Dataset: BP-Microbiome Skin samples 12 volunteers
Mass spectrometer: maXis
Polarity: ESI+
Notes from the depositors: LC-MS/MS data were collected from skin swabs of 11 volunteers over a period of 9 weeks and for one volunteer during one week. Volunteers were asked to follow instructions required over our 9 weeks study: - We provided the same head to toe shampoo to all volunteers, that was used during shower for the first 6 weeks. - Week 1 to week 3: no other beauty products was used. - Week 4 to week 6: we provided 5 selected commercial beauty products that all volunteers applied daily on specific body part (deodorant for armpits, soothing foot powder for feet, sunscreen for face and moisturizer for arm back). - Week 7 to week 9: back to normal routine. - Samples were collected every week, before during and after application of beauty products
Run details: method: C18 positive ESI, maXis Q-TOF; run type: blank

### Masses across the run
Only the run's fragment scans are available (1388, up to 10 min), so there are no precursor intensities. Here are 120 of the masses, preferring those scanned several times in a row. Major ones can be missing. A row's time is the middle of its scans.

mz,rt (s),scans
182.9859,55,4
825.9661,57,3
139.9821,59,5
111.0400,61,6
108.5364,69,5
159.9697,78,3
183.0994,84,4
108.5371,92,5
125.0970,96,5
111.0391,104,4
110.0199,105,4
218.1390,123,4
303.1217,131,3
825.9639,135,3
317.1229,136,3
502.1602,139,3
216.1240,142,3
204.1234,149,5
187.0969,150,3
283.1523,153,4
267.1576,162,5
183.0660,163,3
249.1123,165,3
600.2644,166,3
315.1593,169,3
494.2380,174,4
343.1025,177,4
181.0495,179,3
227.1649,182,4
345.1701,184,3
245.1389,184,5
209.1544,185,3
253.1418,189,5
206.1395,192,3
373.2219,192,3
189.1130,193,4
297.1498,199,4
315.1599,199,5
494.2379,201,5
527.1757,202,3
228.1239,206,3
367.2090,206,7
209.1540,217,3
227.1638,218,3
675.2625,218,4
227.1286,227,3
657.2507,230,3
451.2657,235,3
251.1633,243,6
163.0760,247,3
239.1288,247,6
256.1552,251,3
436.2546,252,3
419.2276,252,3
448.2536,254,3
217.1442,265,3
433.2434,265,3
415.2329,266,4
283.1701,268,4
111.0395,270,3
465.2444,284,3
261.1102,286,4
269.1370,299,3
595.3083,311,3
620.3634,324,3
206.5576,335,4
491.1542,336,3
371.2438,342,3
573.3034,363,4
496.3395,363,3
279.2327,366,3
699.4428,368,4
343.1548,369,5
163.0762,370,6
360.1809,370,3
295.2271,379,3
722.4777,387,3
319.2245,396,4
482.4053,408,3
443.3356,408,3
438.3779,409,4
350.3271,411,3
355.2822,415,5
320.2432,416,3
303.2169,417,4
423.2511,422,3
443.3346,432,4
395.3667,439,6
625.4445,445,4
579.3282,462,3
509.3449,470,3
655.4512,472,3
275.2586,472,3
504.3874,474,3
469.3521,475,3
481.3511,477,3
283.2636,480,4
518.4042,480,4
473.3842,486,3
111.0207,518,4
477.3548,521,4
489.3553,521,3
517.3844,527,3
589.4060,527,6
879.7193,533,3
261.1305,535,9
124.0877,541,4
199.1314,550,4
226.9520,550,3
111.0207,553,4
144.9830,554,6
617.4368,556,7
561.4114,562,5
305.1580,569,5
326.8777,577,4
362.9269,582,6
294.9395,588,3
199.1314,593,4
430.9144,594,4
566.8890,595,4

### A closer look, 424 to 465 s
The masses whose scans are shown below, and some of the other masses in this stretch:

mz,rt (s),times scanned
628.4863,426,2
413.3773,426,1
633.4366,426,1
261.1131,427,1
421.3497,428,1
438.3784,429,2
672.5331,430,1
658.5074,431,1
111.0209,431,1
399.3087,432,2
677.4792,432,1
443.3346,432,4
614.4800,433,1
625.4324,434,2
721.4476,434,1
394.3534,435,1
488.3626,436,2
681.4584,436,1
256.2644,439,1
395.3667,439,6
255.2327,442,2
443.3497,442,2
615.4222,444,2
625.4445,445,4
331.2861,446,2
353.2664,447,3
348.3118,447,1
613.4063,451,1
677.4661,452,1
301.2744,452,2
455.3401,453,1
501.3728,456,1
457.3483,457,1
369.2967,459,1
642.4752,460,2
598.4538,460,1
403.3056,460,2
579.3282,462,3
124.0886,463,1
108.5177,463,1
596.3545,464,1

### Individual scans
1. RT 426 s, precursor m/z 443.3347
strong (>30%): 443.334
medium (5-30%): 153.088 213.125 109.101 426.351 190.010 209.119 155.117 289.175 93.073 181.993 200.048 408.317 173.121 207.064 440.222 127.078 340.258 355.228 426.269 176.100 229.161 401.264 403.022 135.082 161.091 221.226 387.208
Best ion formula, uncertain: C23H48NaO6+. Another ion of the same compound would help confirm this.

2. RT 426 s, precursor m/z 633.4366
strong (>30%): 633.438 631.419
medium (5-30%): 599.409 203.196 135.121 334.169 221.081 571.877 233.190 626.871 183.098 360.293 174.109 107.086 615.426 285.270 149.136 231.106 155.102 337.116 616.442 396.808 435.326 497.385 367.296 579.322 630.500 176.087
Best ion formula, uncertain: C35H62NaO8+. Another ion of the same compound would help confirm this.

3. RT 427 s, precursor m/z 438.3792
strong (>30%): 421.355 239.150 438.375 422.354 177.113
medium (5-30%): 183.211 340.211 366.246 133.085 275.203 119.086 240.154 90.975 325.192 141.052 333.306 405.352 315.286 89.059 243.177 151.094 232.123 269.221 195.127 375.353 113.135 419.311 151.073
Ion formula C23H52NO6+; adduct and structure open. A better scan would help confirm this.

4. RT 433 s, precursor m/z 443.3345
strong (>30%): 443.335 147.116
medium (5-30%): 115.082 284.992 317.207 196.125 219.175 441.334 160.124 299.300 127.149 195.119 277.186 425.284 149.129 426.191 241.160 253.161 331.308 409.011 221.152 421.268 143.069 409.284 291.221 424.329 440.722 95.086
Best ion formula, uncertain: C23H48NaO6+. Another ion of the same compound would help confirm this.

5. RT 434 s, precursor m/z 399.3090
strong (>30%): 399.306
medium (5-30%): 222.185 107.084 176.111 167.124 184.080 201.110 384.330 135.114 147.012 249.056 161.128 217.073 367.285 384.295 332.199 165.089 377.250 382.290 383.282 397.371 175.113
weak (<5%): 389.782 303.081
Ion formula C21H44NaO5+; adduct and structure open. Another ion of the same compound would help confirm this.

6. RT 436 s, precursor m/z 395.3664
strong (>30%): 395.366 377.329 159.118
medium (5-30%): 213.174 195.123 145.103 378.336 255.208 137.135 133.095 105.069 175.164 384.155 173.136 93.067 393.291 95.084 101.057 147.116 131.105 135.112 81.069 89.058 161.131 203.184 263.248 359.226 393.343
Best ion formula, uncertain: C29H47+. A better scan would help confirm this. Much of the strong signal is not assigned to this ion.

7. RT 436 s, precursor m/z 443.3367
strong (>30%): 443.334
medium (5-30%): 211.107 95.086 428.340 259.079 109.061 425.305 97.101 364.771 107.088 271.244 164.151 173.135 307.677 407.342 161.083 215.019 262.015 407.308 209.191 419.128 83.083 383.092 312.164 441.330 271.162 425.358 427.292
Best ion formula, uncertain: C23H48NaO6+. Another ion of the same compound would help confirm this.

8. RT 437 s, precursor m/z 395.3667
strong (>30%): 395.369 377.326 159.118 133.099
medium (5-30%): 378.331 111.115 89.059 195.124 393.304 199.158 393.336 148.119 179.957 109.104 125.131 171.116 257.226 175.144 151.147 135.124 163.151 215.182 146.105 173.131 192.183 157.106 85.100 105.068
Best ion formula, uncertain: C29H47+. A better scan would help confirm this. Much of the strong signal is not assigned to this ion.

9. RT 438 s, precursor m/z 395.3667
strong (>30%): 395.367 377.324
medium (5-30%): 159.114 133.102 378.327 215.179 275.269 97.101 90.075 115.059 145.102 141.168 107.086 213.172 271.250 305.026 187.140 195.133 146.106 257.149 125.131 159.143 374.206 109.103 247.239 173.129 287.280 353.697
Best ion formula, uncertain: C29H47+. A better scan would help confirm this.

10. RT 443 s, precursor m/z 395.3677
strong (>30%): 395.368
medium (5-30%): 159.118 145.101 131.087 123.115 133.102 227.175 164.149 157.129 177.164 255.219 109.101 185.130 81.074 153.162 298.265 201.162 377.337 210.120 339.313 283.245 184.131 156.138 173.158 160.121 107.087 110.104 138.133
Best ion formula, uncertain: C29H47+.

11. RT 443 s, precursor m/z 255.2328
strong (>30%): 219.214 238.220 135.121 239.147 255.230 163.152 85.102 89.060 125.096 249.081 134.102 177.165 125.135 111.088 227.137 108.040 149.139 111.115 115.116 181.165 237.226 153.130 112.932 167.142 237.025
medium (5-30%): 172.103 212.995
Best ion formula, uncertain: C16H31O2+. Much of the strong signal is not assigned to this ion.

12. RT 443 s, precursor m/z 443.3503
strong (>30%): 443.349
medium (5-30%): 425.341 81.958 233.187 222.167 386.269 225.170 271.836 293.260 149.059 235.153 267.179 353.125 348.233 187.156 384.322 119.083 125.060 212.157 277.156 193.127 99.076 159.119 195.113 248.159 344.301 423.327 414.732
Best ion formula, uncertain: C29H47O3+. Much of the strong signal is not assigned to this ion.

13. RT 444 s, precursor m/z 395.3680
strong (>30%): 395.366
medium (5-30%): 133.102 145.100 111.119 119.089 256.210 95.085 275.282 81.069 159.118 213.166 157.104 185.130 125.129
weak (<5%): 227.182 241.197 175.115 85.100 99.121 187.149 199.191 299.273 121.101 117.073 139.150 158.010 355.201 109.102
Best ion formula, uncertain: C29H47+.

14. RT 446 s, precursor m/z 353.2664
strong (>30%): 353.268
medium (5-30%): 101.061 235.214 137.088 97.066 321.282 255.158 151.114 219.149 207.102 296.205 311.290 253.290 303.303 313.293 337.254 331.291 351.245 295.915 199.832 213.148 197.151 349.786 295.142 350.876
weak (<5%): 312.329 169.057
Ion formula C19H38NaO4+; adduct and structure open. Another ion of the same compound would help confirm this. Much of the strong signal is not assigned to this ion.

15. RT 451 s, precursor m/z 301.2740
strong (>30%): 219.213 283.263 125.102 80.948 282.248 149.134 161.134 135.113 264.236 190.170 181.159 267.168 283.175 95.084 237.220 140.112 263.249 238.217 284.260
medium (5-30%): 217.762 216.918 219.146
Ion formula C18H37O3+; adduct and structure open. Much of the strong signal is not assigned to this ion.

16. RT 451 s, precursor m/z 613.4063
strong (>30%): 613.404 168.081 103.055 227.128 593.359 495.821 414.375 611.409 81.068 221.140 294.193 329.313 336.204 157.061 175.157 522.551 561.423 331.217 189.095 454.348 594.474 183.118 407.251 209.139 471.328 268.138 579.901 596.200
Best ion formula, uncertain: C35H58NaO7+. Another ion of the same compound would help confirm this. Much of the strong signal is not assigned to this ion.

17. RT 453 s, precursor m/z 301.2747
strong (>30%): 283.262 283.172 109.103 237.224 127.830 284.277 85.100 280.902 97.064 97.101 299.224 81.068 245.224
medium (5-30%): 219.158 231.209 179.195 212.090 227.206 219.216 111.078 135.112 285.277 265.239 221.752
Ion C18H37O3+, likely [M+H]+ of C18H36O3; structure open. Much of the strong signal is not assigned to this ion.

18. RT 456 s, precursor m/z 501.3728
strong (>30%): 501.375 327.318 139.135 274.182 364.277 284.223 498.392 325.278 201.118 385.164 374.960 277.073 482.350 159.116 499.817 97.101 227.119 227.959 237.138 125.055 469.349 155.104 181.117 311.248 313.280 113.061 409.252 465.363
Best ion formula, uncertain: C26H54NaO7+. Another ion of the same compound would help confirm this. Much of the strong signal is not assigned to this ion.

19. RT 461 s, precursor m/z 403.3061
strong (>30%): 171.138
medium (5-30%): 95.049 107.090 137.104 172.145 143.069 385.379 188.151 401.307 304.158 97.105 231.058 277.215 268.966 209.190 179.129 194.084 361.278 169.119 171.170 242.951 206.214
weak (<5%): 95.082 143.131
Tentatively Triethylene glycol bis(2-ethylhexanoate), CCCCC(CC)C(=O)OCCOCCOCCOC(=O)C(CC)CCCC (C22H42O6, [M+H]+). Much of the strong signal is not assigned to this ion.

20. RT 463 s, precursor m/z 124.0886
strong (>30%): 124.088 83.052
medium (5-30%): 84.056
Ion C6H10N3+, likely [M+H]+ of C6H9N3; structure open.

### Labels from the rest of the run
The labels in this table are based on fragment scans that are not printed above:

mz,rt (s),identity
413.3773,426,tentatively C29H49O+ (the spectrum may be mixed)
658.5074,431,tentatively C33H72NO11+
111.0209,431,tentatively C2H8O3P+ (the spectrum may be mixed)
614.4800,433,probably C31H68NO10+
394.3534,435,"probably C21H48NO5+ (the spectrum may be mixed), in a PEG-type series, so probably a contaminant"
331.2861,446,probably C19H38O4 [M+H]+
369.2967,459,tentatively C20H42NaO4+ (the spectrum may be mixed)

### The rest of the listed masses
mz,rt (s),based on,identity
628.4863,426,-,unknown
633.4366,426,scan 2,tentatively C35H62NaO8+
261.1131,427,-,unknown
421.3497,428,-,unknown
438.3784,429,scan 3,"probably C23H52NO6+, in a PEG-type series, so probably a contaminant"
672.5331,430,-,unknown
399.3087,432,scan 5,probably C21H44NaO5+
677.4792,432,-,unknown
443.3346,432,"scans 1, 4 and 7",tentatively C23H48NaO6+
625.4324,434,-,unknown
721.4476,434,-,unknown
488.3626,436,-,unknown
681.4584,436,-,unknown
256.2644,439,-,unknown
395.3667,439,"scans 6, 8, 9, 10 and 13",tentatively C29H47+ (the spectrum may be mixed)
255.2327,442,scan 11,tentatively C16H31O2+ (the spectrum may be mixed)
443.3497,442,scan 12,tentatively C29H47O3+ (the spectrum may be mixed)
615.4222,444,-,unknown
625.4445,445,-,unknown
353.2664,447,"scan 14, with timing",probably [M+Na]+ of the molecule that gives 331.2861 (C19H38O4)
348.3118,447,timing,probably [M+NH4]+ of the molecule that gives 331.2861 (C19H38O4)
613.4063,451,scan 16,tentatively C35H58NaO7+ (the spectrum may be mixed)
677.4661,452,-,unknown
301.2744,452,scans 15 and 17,probably C18H36O3 [M+H]+ (the spectrum may be mixed)
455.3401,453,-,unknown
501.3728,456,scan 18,tentatively C26H54NaO7+ (the spectrum may be mixed)
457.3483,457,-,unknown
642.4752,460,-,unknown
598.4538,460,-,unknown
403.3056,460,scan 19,"tentatively Triethylene glycol bis(2-ethylhexanoate), C22H42O6 [M+H]+ (the spectrum may be mixed), usually a lab contaminant"
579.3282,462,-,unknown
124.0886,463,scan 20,probably C6H9N3 [M+H]+
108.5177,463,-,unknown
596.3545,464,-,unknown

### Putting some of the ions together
- At 446 s, 3 masses probably come from one molecule, C19H38O4: 331.2861 [M+H]+, 353.2664 [M+Na]+ and 348.3118 [M+NH4]+.